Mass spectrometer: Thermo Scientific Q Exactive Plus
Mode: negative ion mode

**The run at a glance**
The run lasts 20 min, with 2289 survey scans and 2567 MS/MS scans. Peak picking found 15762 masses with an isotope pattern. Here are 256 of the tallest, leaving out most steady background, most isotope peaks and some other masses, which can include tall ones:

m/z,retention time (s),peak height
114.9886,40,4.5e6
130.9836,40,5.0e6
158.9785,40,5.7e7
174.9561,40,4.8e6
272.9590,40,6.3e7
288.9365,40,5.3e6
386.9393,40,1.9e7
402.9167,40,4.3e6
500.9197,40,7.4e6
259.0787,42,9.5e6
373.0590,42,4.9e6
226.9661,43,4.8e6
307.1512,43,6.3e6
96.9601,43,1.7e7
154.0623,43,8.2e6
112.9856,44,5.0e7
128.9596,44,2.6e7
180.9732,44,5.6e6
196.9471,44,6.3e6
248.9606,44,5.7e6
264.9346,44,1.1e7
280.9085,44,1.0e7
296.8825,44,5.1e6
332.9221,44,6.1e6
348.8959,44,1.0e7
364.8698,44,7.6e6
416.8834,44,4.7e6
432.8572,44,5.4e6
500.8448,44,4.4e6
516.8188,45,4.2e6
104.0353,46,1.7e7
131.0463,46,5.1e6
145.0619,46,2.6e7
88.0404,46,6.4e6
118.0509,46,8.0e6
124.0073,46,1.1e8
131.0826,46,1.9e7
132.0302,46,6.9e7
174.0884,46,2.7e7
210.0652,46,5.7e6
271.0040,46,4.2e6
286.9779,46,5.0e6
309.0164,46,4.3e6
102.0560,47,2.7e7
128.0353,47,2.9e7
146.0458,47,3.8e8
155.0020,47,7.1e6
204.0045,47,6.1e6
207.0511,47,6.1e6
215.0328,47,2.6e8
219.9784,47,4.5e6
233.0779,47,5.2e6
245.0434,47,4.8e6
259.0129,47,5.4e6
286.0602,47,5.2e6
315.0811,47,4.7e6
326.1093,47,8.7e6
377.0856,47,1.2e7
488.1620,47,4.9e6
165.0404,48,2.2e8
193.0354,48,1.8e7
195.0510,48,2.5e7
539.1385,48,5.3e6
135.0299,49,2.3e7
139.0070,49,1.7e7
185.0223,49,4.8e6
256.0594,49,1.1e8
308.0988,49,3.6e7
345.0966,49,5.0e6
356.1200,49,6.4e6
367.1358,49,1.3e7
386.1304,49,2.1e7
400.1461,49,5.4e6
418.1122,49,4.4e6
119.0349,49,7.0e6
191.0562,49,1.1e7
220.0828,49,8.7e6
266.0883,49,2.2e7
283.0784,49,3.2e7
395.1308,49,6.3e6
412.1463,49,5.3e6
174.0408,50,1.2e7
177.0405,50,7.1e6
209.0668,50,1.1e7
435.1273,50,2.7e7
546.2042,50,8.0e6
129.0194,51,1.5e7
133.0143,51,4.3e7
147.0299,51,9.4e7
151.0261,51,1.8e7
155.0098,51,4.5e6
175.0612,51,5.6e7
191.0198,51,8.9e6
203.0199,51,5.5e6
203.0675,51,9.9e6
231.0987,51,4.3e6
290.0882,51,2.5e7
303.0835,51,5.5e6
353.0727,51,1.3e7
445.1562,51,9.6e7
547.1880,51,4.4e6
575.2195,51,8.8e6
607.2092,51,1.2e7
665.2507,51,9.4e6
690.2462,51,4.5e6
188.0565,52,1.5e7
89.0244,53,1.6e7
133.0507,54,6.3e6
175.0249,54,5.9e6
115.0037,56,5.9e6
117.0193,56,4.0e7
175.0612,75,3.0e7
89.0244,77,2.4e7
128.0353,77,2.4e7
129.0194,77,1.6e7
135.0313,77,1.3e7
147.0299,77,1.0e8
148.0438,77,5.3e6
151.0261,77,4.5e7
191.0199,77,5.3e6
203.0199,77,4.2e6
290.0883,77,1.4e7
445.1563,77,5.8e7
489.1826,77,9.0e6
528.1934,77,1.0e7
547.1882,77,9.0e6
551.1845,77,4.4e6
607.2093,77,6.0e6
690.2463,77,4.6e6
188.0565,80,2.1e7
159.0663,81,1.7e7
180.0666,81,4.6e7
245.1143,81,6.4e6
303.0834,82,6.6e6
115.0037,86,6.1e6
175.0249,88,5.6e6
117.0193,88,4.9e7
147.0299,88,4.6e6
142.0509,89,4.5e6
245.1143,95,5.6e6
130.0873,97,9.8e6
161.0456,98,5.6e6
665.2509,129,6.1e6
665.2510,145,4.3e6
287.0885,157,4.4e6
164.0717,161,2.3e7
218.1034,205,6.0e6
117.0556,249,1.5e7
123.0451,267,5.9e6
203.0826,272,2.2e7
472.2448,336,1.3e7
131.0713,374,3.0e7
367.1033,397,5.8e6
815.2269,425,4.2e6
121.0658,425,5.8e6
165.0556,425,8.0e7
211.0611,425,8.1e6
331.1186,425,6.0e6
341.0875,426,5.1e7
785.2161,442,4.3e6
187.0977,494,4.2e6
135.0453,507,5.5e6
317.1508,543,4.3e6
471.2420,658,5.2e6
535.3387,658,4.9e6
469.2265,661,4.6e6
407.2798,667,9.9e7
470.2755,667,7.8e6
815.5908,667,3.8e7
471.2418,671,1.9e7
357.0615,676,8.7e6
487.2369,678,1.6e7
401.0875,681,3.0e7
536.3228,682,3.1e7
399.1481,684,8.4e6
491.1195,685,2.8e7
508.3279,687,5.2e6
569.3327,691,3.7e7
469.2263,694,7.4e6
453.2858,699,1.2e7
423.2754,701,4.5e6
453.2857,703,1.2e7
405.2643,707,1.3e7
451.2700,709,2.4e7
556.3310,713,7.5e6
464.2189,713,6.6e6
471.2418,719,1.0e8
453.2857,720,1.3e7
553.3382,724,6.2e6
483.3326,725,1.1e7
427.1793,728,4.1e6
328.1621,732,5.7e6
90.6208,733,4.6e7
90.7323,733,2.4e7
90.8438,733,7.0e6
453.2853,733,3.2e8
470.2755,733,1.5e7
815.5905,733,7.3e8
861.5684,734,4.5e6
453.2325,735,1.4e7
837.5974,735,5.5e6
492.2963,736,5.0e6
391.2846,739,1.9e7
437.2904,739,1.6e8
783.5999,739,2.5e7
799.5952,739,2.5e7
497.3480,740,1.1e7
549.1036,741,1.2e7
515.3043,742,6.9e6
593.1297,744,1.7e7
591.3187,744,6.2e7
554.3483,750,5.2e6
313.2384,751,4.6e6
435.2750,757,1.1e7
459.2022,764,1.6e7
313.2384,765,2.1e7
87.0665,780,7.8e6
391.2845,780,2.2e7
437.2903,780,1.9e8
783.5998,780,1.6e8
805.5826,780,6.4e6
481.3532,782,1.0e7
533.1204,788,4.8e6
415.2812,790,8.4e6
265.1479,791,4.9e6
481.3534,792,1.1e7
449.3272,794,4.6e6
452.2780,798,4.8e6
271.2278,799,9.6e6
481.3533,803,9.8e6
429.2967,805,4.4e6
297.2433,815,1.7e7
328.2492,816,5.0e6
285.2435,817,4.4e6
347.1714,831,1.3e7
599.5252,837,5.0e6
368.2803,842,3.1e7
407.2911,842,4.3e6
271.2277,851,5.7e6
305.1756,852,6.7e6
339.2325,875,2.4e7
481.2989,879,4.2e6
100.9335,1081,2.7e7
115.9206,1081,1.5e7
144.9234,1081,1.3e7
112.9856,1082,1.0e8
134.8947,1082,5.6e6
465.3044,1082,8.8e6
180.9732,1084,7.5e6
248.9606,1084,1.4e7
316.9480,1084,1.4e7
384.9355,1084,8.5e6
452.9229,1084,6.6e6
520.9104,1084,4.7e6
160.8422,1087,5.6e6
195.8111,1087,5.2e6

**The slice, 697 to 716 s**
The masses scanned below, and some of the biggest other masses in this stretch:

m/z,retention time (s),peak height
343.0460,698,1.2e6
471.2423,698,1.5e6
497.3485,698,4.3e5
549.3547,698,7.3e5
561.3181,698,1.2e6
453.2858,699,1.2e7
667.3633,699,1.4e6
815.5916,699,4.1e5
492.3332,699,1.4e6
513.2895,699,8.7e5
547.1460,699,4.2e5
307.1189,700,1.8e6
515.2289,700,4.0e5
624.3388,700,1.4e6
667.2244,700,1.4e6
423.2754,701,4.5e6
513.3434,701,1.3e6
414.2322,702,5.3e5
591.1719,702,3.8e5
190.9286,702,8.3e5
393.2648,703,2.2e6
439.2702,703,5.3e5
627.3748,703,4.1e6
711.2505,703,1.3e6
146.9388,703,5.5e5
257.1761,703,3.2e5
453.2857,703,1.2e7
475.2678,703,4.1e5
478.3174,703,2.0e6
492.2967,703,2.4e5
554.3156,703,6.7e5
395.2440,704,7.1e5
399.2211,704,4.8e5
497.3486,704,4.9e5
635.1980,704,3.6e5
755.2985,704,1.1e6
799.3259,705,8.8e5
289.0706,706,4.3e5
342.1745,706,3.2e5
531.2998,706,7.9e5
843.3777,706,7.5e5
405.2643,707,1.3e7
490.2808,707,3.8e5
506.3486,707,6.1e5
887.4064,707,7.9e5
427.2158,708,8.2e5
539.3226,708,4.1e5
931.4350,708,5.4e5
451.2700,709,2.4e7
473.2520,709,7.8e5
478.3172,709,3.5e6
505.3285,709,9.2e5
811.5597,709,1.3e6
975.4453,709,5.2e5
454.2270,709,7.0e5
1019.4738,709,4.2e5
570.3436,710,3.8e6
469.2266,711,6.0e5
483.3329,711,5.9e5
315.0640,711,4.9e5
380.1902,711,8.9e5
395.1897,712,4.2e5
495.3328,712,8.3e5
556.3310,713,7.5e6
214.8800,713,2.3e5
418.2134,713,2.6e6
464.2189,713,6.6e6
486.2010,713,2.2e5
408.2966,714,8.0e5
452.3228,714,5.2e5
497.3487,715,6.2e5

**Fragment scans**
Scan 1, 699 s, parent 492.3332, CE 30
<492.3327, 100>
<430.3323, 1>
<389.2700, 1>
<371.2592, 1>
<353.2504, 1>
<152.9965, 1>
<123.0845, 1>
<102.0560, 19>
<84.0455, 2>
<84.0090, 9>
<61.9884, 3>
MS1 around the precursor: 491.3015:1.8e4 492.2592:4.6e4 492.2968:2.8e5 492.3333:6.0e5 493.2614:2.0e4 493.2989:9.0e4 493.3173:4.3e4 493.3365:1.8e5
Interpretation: The ion is C28H46NO6-.
Peak assignments: 84.0090 = C3H2NO2-; 84.0455 = C4H6NO-; 102.0560 = C4H8NO2-; 371.2592 = C24H35O3-; 389.2700 = C24H37O4-; 430.3323 = C27H44NO3- loss of CH2O3; 492.3327 = precursor

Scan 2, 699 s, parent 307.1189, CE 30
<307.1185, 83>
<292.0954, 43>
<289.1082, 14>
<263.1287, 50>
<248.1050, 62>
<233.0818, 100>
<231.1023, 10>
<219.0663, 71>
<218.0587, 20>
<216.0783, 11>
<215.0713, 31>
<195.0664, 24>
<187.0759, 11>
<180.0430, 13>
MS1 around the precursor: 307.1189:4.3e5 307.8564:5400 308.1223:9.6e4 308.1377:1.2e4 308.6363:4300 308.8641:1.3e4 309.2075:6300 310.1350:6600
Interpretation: The ion is C16H19O6-.
Peak assignments: 180.0430 = C9H8O4-•; 187.0759 = C12H11O2-; 195.0664 = C10H11O4-; 215.0713 = C13H11O3- loss of C3H8O3; 216.0783 = C13H12O3-•; 218.0587 = C12H10O4-•; 219.0663 = C12H11O4- loss of C4H8O2; 231.1023 = C14H15O3- loss of C2H4O3; 233.0818 = C13H13O4- loss of C3H6O2; 248.1050 = C14H16O4-•; 263.1287 = C15H19O4- loss of CO2; 289.1082 = C16H17O5- loss of H2O; 292.0954 = C15H16O6-•; 307.1185 = precursor

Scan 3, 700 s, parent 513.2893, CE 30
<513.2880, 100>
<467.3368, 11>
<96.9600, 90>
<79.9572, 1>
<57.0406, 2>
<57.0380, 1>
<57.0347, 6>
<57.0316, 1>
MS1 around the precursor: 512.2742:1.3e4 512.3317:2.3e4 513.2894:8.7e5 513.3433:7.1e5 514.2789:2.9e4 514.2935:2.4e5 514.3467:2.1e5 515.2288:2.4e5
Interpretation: Ion C27H45O7S-, likely [M-H]- of C27H46O7S; structure open.
Candidates for C27H46O7S [M-H]-, with the chance of each: eurysterol A sulfonic acid, CC(C)CCCC(C)C1CCC2C1(C)CCC1C23CC(O)C2(O)CC(OS(=O)(=O)O)CCC12CO3: 11%; CC(C)CCCC(C)C1CCC2C3=CC(OS(=O)(=O)O)C4(O)CC(O)CCC4(C)C3(O)CCC21C: 11%; CC(C)CC(O)CC(C)C1CCC2C3CC4OC45C(O)C(OS(=O)(=O)O)CCC5(C)C3CCC12C: 5%; CC(CC=CC(C)C1CCC2C1(C)CCC1C3(C)CCC(O)CC3CC(O)C12O)COS(=O)(=O)O: 4%; not listed: 69%
Peak assignments: 57.0347 = C3H5O-; 96.9600 = HO4S-; 513.2880 = precursor

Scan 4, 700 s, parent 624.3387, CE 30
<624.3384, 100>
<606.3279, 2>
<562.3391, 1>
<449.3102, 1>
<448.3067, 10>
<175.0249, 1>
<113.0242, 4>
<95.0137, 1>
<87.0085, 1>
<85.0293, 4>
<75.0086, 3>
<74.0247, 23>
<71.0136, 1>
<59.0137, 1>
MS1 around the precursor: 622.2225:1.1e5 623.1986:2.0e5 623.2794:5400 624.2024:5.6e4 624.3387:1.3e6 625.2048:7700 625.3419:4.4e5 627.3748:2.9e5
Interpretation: Ion C32H50NO11-, likely [M-H]- of C32H51NO11; structure open.
Candidates for C32H51NO11 [M-H]-, with the chance of each: Glycochenodeoxycholic acid 3-glucuronide, CC(CCC(=O)NCC(=O)O)C1CCC2C3C(O)CC4CC(OC5OC(C(=O)O)C(O)C(O)C5O)CCC4(C)C3CCC12C: 18%; CC(CCC(=O)NCC(=O)O)C1CCC2C3CCC4CC(OC5OC(C(=O)O)C(O)C(O)C5O)CCC4(C)C3CC(O)C12C (in silico): 4%; not listed: 78%
Peak assignments: 71.0136 = C3H3O2-; 74.0247 = C2H4NO2-; 75.0086 = C2H3O3-; 85.0293 = C4H5O2-; 113.0242 = C5H5O3-; 175.0249 = C6H7O6-; 448.3067 = C26H42NO5-; 562.3391 = C31H48NO8- loss of CH2O3; 606.3279 = C32H48NO10- loss of H2O; 624.3384 = precursor

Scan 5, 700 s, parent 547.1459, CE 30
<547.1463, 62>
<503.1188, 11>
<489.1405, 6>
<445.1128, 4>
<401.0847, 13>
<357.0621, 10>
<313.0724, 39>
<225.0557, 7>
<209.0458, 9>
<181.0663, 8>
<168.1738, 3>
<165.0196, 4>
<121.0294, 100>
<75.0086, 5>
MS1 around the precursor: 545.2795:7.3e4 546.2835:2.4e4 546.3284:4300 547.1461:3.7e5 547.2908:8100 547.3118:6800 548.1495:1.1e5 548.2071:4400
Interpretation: Ion C26H27O13-, likely [M-H]- of C26H28O13; structure open.
Peak assignments: 75.0086 = C2H3O3-; 121.0294 = C7H5O2-; 181.0663 = C13H9O-; 209.0458 = C10H9O5-; 225.0557 = C14H9O3-; 313.0724 = C17H13O6-; 357.0621 = C18H13O8-; 489.1405 = C24H25O11- loss of C2H2O2; 503.1188 = C24H23O12- loss of C2H4O; 547.1463 = precursor

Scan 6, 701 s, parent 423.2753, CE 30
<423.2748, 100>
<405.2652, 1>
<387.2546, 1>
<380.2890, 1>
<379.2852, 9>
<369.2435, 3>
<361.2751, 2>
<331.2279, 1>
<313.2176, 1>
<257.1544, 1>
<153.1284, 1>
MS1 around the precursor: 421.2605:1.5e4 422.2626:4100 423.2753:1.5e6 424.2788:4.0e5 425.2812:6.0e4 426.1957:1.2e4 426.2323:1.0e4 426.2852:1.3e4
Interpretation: The ion is C24H39O6-. Likely class: Steroids and steroid derivatives.
Peak assignments: 153.1284 = C10H17O-; 313.2176 = C21H29O2-; 331.2279 = C21H31O3- loss of C3H8O3; 361.2751 = C23H37O3- loss of CH2O3; 369.2435 = C24H33O3- loss of 3 H2O; 379.2852 = C23H39O4- loss of CO2; 387.2546 = C24H35O4- loss of 2 H2O; 405.2652 = C24H37O5- loss of H2O; 423.2748 = precursor

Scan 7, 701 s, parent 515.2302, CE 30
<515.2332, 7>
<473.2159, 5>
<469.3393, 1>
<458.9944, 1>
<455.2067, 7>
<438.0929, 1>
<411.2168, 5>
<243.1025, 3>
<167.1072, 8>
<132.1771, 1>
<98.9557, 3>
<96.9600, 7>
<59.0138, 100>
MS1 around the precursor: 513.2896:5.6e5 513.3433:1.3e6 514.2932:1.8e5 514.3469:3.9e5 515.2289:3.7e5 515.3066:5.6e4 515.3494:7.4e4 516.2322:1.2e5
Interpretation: The ion is C28H35O9-.
Peak assignments: 59.0138 = C2H3O2-; 167.1072 = C10H15O2-; 411.2168 = C25H31O5-; 455.2067 = C26H31O7- loss of C2H4O2; 515.2332 = precursor

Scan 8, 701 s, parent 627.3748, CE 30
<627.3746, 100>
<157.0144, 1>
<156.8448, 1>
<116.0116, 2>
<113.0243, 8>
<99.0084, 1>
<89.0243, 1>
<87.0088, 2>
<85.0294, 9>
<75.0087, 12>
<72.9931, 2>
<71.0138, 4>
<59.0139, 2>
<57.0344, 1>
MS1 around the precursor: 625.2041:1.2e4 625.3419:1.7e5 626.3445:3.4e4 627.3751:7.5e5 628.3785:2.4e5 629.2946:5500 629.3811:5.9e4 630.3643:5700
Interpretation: The ion is C33H55O11-.
Peak assignments: 57.0344 = C3H5O-; 59.0139 = C2H3O2-; 71.0138 = C3H3O2-; 72.9931 = C2HO3-; 75.0087 = C2H3O3-; 85.0294 = C4H5O2-; 87.0088 = C3H3O3-; 89.0243 = C3H5O3-; 99.0084 = C4H3O3-; 113.0243 = C5H5O3-; 157.0144 = C6H5O5-; 627.3746 = precursor

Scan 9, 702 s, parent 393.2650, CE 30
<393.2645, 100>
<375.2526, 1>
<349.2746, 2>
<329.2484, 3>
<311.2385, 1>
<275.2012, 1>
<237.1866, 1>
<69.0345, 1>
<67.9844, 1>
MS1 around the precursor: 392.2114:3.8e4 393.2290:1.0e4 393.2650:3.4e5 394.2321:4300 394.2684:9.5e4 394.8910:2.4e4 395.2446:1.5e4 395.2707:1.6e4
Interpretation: Likely Norcholic acid, CC(CC(=O)O)C1CCC2C3C(O)CC4CC(O)CCC4(C)C3CC(O)C12C or a close isomer (C23H38O5, [M-H]-).
Candidates for C23H38O5 [M-H]-, with the chance of each: Norcholic acid, CC(CC(=O)O)C1CCC2C3C(O)CC4CC(O)CCC4(C)C3CC(O)C12C: 13%; CC(CCC(=O)O)C1CCC2C3C(O)CC4CC(O)CCC4C3CC(O)C12C: 8%; CC(CCC(=O)O)C1CCC2C1C(O)CC1C2C(O)CC2CC(O)CCC21C: 8%; Noravicholic acid, CC(CC(=O)O)C1C(O)CC2C3C(O)CC4CC(O)CCC4(C)C3CCC21C: 7%; CC12CCC(O)CC1CC(O)C1C2CC(O)C2(C)C(CCCC(=O)O)CCC12: 5%; not listed: 59%
Peak assignments: 69.0345 = C4H5O-; 237.1866 = C15H25O2-; 275.2012 = C18H27O2-; 311.2385 = C22H31O-; 329.2484 = C22H33O2- loss of CH2O2 + H2O; 349.2746 = C22H37O3- loss of CO2; 375.2526 = C23H35O4- loss of H2O; 393.2645 = precursor

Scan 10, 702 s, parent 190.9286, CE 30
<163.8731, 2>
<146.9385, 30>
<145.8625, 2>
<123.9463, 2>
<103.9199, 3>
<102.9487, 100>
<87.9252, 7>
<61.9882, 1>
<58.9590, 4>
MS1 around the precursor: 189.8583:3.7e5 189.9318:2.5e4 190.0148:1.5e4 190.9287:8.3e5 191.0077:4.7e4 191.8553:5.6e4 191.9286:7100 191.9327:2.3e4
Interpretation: Likely inorganic or metal-containing ion.

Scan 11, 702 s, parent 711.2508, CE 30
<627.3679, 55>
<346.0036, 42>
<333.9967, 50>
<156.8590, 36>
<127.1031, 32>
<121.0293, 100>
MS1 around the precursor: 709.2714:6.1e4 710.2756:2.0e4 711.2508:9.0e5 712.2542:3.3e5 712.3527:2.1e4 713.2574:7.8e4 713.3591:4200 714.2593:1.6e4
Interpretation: Ion formula probably C33H43O17-. This scan alone may not settle the call.

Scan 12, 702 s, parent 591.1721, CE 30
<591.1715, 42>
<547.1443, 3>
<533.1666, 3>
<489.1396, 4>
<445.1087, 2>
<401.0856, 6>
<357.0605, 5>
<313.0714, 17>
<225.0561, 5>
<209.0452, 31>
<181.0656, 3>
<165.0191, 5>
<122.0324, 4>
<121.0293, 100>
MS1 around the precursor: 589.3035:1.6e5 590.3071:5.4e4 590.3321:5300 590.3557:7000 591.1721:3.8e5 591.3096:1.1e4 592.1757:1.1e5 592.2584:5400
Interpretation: Ion C28H31O14-, likely [M-H]- of C28H32O14; structure open.
Peak assignments: 121.0293 = C7H5O2-; 165.0191 = C8H5O4-; 209.0452 = C10H9O5-; 225.0561 = C14H9O3-; 313.0714 = C17H13O6-; 357.0605 = C18H13O8-; 489.1396 = C24H25O11-; 591.1715 = precursor

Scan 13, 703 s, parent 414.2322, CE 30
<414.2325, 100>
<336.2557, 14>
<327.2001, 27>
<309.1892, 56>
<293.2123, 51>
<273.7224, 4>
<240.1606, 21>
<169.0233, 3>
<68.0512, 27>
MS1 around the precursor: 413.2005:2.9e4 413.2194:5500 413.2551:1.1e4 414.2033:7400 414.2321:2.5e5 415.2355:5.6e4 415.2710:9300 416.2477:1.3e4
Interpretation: Tentative formulas, best first: C21H36NO5S-, score 0.80. If right, neutral C21H37NO5S, [M-H]-. If C21H36NO5S-: assigned ions: 327.2001 C18H31O3S-, 309.1892 C18H29O2S-, 293.2123 C18H29O3-, 240.1606 C13H22NO3-, 68.0512 C4H6N-.

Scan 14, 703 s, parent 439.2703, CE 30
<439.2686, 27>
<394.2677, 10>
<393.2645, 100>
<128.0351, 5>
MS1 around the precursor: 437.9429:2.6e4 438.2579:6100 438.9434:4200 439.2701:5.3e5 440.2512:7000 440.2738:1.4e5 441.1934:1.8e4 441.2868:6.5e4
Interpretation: Comes out with scan 9, and together they fit one molecule, C23H38O5, as [M-H]- there and [M+HCOO]- here. The ion is then C24H39O7-.
Peak assignments: 393.2645 = C23H37O5- loss of CH2O2; 439.2686 = precursor

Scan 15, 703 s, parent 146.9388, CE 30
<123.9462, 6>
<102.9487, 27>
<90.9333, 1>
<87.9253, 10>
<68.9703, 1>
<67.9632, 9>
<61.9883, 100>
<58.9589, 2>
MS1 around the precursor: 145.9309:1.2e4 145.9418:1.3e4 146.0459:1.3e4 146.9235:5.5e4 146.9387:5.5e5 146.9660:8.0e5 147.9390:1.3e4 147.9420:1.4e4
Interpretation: Likely inorganic or metal-containing ion. The spectrum may be mixed.

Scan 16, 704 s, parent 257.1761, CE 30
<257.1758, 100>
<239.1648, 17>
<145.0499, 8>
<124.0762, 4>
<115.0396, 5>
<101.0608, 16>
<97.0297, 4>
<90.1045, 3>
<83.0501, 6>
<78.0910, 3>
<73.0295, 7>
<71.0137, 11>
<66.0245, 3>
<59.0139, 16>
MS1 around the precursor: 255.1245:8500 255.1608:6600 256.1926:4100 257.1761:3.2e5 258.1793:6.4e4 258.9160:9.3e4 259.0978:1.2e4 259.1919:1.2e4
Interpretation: The ion is C14H25O4-. Likely class: Fatty Acyls.
Peak assignments: 59.0139 = C2H3O2-; 71.0137 = C3H3O2-; 73.0295 = C3H5O2-; 83.0501 = C5H7O-; 97.0297 = C5H5O2-; 101.0608 = C5H9O2-; 115.0396 = C5H7O3-; 145.0499 = C6H9O4-; 239.1648 = C14H23O3- loss of H2O; 257.1758 = precursor

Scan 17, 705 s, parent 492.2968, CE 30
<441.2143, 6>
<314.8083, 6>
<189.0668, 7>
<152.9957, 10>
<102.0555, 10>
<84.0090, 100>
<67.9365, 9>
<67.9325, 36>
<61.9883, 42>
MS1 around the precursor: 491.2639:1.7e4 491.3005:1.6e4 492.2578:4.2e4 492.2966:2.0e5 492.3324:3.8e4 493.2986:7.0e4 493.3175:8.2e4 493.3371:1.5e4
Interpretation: Ion formula probably C27H42NO7-. This ion alone may not settle the call.
Peak assignments: 84.0090 = C3H2NO2-; 102.0555 = C4H8NO2-

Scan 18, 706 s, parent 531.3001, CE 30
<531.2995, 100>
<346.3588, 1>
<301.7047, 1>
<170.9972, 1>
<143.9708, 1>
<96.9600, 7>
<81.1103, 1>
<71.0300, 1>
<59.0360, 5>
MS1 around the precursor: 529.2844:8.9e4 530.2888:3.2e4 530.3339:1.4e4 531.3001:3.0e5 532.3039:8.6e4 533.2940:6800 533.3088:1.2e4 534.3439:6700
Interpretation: [M-H]- of C27H48O8S; a weak lead is 5b-Cyprinol sulfate, CC(CCCC(CO)COS(=O)(=O)O)C1CCC2C3C(O)CC4CC(O)CCC4(C)C3CC(O)C12C or something close to it. Likely class: Steroids and steroid derivatives.
Candidates for C27H48O8S [M-H]-, with the chance of each: 5b-Cyprinol sulfate, CC(CCCC(CO)COS(=O)(=O)O)C1CCC2C3C(O)CC4CC(O)CCC4(C)C3CC(O)C12C: 23%; CC(C)C(O)CCC(C)C1CC(OS(=O)(=O)O)C2C3CC(O)C4(O)CC(O)CCC4(C)C3CCC12C: 6%; CC(CCCC(CO)CO)C1CCC2C3C(O)CC4CC(OS(=O)(=O)O)CCC4(C)C3CC(O)C12C: 5%; not listed: 66%
Peak assignments: 96.9600 = HO4S-; 143.9708 = C4O6-•; 170.9972 = C3H7O6S-; 531.2995 = precursor

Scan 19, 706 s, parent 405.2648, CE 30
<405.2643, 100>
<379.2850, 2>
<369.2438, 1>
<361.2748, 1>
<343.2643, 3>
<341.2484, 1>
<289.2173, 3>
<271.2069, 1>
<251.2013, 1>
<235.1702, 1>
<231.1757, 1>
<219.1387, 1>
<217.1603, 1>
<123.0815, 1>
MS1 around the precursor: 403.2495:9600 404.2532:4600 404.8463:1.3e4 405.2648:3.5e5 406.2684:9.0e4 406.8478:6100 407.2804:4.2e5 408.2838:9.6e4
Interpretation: Likely 7-Ketodeoxycholic acid, CC(CCC(=O)O)C1CCC2C3C(=O)CC4CC(O)CCC4(C)C3CC(O)C12C or a close isomer (C24H38O5, [M-H]-).
Candidates for C24H38O5 [M-H]-, with the chance of each: 7-Ketodeoxycholic acid, CC(CCC(=O)O)C1CCC2C3C(=O)CC4CC(O)CCC4(C)C3CC(O)C12C: 34%; not listed: 66%
Peak assignments: 123.0815 = C8H11O-; 217.1603 = C15H21O-; 219.1387 = C14H19O2-; 231.1757 = C16H23O-; 235.1702 = C15H23O2-; 251.2013 = C16H27O2-; 271.2069 = C19H27O-; 289.2173 = C19H29O2-; 341.2484 = C23H33O2- loss of CH2O2 + H2O; 343.2643 = C23H35O2- loss of CH2O3; 361.2748 = C23H37O3- loss of CO2; 369.2438 = C24H33O3- loss of 2 H2O; 405.2643 = precursor

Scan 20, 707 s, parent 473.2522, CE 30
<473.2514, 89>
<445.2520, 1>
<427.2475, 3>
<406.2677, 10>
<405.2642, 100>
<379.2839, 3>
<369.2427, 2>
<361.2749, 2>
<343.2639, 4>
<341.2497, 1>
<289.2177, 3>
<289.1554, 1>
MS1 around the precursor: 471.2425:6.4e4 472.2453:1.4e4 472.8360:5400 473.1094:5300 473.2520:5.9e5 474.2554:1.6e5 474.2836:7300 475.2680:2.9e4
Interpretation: Elutes with scan 19, and together they fit one molecule, C24H38O5, as [M-H]- there and [M-H+HCOONa]- here. The ion is then C25H38NaO7-.
Peak assignments: 405.2642 = C24H37O5- loss of CHNaO2; 473.2514 = precursor

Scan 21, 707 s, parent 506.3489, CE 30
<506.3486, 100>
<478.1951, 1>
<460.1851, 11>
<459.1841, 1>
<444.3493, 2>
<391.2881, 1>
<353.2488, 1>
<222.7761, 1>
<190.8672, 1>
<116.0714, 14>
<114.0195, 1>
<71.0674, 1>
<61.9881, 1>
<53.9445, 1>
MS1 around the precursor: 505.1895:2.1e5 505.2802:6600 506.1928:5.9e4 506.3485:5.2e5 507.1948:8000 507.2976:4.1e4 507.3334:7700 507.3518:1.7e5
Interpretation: Likely Val-CA, CC(C)C(NC(=O)CCC(C)C1CCC2C3C(O)CC4CC(O)CCC4(C)C3CC(O)C12C)C(=O)O or a close isomer (C29H49NO6, [M-H]-).
Candidates for C29H49NO6 [M-H]-, with the chance of each: Val-CA, CC(C)C(NC(=O)CCC(C)C1CCC2C3C(O)CC4CC(O)CCC4(C)C3CC(O)C12C)C(=O)O: 12%; not listed: 88%
Peak assignments: 114.0195 = C4H4NO3-; 116.0714 = C5H10NO2-; 444.3493 = C28H46NO3- loss of CH2O3; 506.3486 = precursor

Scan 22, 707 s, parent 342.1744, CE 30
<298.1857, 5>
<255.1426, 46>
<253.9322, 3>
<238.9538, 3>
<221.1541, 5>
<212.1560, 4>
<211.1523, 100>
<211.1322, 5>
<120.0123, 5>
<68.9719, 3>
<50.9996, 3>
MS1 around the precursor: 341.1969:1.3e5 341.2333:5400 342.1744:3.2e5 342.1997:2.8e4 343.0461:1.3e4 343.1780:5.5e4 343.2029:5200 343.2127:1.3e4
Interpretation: Ion C17H28NO4S-, likely [M-H]- of C17H29NO4S; structure open. Likely class: Carboxylic acids and derivatives.
Peak assignments: 120.0123 = C3H6NO2S-; 211.1523 = C13H23S-; 221.1541 = C14H21O2-; 255.1426 = C14H23O2S- loss of C3H5NO2

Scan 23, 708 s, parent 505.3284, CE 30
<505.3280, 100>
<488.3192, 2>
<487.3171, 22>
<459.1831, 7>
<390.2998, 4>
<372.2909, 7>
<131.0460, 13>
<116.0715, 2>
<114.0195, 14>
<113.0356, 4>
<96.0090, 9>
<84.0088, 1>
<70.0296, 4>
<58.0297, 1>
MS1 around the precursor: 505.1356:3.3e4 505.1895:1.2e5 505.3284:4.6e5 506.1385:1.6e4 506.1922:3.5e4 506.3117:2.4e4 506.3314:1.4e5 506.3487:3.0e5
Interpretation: [M-H]- of C28H46N2O6: Asn-UDCA, CC(CCC(=O)NC(CC(N)=O)C(=O)O)C1CCC2C3C(O)CC4CC(O)CCC4(C)C3CCC12C, or an isomer much like it.
Candidates for C28H46N2O6 [M-H]-, with the chance of each: Asn-UDCA, CC(CCC(=O)NC(CC(N)=O)C(=O)O)C1CCC2C3C(O)CC4CC(O)CCC4(C)C3CCC12C: 12%; Asn-DCA, CC(CCC(=O)NC(CC(N)=O)C(=O)O)C1CCC2C3CCC4CC(O)CCC4(C)C3CC(O)C12C: 7%; not listed: 81%
Peak assignments: 58.0297 = C2H4NO-; 70.0296 = C3H4NO-; 84.0088 = C3H2NO2-; 96.0090 = C4H2NO2-; 113.0356 = C4H5N2O2-; 114.0195 = C4H4NO3-; 116.0715 = C5H10NO2-; 131.0460 = C4H7N2O3-; 372.2909 = C24H38NO2-; 390.2998 = C24H40NO3-; 487.3171 = C28H43N2O5- loss of H2O; 505.3280 = precursor

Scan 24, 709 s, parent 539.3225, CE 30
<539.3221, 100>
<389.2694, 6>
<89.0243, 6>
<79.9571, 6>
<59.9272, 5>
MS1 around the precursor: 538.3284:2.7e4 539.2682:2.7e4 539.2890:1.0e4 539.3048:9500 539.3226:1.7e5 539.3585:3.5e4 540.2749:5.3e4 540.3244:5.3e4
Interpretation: Ion formula probably C29H47O9-.
Peak assignments: 89.0243 = C3H5O3-; 389.2694 = C24H37O4-; 539.3221 = precursor

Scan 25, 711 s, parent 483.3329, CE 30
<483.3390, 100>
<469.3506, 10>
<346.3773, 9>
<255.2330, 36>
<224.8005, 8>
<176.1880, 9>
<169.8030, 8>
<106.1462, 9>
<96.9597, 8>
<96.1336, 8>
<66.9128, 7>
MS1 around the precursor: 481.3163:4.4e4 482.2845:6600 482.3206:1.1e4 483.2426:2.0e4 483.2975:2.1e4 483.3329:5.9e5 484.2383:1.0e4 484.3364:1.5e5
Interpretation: Tentative formulas, best first: C27H47O7-, score 0.34.

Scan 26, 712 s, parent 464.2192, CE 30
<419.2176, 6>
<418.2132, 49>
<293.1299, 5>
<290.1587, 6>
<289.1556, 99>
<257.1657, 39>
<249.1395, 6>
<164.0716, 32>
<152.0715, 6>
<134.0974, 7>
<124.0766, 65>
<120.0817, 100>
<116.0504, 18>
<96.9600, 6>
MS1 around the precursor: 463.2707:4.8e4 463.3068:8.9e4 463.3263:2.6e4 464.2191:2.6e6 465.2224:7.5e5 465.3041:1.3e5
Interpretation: The ion is C26H30N3O5-.
Peak assignments: 116.0504 = C8H6N-; 120.0817 = C8H10N-; 124.0766 = C7H10NO-; 134.0974 = C9H12N-; 152.0715 = C8H10NO2-; 164.0716 = C9H10NO2-; 249.1395 = C17H17N2-; 257.1657 = C16H21N2O-; 289.1556 = C16H21N2O3-; 293.1299 = C18H17N2O2-; 418.2132 = C25H28N3O3- loss of CH2O2

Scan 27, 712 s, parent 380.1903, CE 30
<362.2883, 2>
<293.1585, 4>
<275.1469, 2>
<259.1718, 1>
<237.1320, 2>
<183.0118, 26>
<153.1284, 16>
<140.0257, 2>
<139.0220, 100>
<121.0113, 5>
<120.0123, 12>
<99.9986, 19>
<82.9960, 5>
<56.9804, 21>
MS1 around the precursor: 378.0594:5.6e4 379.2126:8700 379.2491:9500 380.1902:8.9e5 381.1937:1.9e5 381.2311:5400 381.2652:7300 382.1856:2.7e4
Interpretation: Formula only (level 4): C20H31NO4S, [M-H]-.
Peak assignments: 56.9804 = C2HS-; 82.9960 = C4H3S-; 120.0123 = C3H6NO2S-; 121.0113 = C7H5S-; 139.0220 = C7H7OS-; 153.1284 = C10H17O-; 183.0118 = C8H7O3S-; 293.1585 = C17H25O2S- loss of C3H5NO2

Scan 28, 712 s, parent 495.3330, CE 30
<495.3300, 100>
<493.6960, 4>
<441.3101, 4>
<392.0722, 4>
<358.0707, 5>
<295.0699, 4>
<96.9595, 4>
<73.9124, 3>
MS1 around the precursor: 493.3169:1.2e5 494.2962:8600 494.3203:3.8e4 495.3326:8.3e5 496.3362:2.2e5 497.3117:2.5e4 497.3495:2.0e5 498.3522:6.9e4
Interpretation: Ion formula probably C28H47O7-. This scan alone may not settle the call.

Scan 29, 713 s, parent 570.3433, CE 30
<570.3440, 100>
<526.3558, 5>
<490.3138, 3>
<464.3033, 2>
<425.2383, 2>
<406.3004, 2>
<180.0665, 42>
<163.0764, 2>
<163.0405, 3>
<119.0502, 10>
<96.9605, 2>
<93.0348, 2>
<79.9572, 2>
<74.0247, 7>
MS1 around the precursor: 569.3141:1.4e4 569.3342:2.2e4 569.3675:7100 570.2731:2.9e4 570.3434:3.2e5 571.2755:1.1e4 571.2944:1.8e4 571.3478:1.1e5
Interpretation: [M-H]- of C33H49NO7: Tyr-CA, CC(CCC(=O)NC(Cc1ccc(O)cc1)C(=O)O)C1CCC2C3C(O)CC4CC(O)CCC4(C)C3CC(O)C12C, or an isomer much like it.
Candidates for C33H49NO7 [M-H]-, with the chance of each: Tyr-CA, CC(CCC(=O)NC(Cc1ccc(O)cc1)C(=O)O)C1CCC2C3C(O)CC4CC(O)CCC4(C)C3CC(O)C12C: 13%; CC(CCC(=O)NC(Cc1ccc(O)cc1)C(=O)O)C1C(O)CC2C3C(O)CC4CC(O)CCC4(C)C3CCC21C (in silico): 3%; not listed: 84%
Peak assignments: 74.0247 = C2H4NO2-; 93.0348 = C6H5O-; 119.0502 = C8H7O-; 163.0405 = C9H7O3-; 163.0764 = C10H11O2-; 180.0665 = C9H10NO3-; 570.3440 = precursor

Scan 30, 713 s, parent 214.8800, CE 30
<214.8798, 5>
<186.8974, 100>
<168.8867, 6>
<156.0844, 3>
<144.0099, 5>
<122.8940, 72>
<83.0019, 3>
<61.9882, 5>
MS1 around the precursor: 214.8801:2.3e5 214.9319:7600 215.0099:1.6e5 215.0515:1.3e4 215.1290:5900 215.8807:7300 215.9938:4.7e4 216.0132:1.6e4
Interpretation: Likely inorganic or metal-containing ion.

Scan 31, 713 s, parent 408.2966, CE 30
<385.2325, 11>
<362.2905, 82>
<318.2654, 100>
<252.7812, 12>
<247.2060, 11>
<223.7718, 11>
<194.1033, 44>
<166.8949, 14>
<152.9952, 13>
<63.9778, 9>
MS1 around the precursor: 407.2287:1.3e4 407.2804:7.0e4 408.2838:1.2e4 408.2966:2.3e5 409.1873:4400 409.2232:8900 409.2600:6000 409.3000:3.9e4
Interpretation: Ion formula probably C20H42NO7-. This scan alone may not settle the call.
Peak assignments: 194.1033 = C7H16NO5-; 247.2060 = C17H27O-; 318.2654 = C17H36NO4- loss of C3H6O3; 362.2905 = C19H40NO5- loss of CH2O2

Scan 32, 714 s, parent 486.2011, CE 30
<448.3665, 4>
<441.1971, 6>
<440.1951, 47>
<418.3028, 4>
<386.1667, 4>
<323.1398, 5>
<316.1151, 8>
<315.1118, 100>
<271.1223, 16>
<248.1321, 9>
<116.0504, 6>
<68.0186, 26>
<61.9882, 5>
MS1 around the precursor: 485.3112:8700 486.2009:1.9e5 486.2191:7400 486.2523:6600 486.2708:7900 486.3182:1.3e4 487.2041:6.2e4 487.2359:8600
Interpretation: Elutes with scan 26, and together they fit one molecule, C25H29N3O3, as [M+HCOO]- there and [M-H+HCOONa]- here. The ion is then C26H29N3NaO5-.
Peak assignments: 116.0504 = C8H6N-; 271.1223 = C17H16N2Na-; 315.1118 = C18H16N2NaO2-; 323.1398 = C19H19N2O3-; 440.1951 = C25H27N3NaO3- loss of CH2O2

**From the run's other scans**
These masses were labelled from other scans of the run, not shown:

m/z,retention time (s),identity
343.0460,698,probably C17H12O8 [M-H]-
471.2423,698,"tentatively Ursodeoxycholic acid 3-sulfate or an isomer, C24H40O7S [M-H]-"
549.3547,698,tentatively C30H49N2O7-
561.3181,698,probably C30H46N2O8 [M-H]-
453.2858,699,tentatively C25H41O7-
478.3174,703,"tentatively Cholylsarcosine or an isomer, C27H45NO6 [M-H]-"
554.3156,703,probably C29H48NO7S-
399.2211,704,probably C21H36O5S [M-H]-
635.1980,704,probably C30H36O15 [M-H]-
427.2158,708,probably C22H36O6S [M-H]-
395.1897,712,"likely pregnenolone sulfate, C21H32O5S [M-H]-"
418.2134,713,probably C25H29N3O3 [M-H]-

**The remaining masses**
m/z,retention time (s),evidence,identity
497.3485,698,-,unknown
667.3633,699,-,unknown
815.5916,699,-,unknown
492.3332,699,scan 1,C28H46NO6-
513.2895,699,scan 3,probably C27H46O7S [M-H]-
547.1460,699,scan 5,probably C26H28O13 [M-H]-
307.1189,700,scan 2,C16H19O6-
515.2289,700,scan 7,C28H35O9-
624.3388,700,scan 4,probably C32H51NO11 [M-H]-
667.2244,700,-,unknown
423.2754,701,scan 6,C24H39O6-
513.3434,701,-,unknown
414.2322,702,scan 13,unknown
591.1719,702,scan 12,probably C28H32O14 [M-H]-
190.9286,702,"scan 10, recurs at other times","probably an inorganic or metal-containing ion (perhaps background, or a peak's tail)"
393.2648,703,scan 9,"likely Norcholic acid or an isomer, C23H38O5 [M-H]-"
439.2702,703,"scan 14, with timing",probably [M+HCOO]- of the molecule that gives 393.2648 (likely Norcholic acid or an isomer)
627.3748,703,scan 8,C33H55O11-
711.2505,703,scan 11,tentatively C33H43O17-
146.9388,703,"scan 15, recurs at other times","probably an inorganic or metal-containing ion (perhaps background, or a peak's tail)"
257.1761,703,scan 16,C14H25O4-
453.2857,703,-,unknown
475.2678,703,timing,probably [M-H+CH3COONa]- of the molecule that gives 393.2648 (likely Norcholic acid or an isomer)
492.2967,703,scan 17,tentatively C27H42NO7-
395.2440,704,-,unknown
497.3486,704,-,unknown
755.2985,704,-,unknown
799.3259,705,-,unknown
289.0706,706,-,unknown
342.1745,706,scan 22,probably C17H29NO4S [M-H]-
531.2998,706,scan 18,"tentatively 5b-Cyprinol sulfate or an isomer, C27H48O8S [M-H]-"
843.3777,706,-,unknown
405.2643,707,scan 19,"likely 7-Ketodeoxycholic acid or an isomer, C24H38O5 [M-H]-"
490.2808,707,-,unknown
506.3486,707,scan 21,"likely Val-CA or an isomer, C29H49NO6 [M-H]-"
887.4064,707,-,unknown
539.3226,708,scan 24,tentatively C29H47O9-
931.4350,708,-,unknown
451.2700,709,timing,probably [M+HCOO]- of the molecule that gives 405.2643 (likely 7-Ketodeoxycholic acid or an isomer)
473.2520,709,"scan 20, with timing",probably [M-H+HCOONa]- of the molecule that gives 405.2643 (likely 7-Ketodeoxycholic acid or an isomer)
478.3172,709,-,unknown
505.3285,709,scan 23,"Asn-UDCA or an isomer, C28H46N2O6 [M-H]-"
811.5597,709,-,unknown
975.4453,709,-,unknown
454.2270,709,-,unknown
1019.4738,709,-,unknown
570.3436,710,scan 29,"Tyr-CA or an isomer, C33H49NO7 [M-H]-"
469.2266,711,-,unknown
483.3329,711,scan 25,unknown
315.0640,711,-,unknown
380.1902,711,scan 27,probably C20H31NO4S [M-H]-
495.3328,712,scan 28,tentatively C28H47O7-
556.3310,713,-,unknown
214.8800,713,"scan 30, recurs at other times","probably an inorganic or metal-containing ion (perhaps background, or a peak's tail)"
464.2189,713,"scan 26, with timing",probably [M+HCOO]- of the molecule that gives 418.2134 (C25H29N3O3)
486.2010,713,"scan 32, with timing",probably [M-H+HCOONa]- of the molecule that gives 418.2134 (C25H29N3O3)
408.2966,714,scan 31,tentatively C20H42NO7-
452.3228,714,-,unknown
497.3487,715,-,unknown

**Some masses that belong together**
- At 703 s, 3 masses probably come from one molecule, likely Norcholic acid or an isomer (C23H38O5): 393.2648 [M-H]-, 439.2702 [M+HCOO]- and 475.2678 [M-H+CH3COONa]-.
- At 707 s, 3 masses probably come from one molecule, likely 7-Ketodeoxycholic acid or an isomer (C24H38O5): 405.2643 [M-H]-, 451.2700 [M+HCOO]- and 473.2520 [M-H+HCOONa]-.
- At 713 s, 3 masses probably come from one molecule, C25H29N3O3: 418.2134 [M-H]-, 464.2189 [M+HCOO]- and 486.2010 [M-H+HCOONa]-.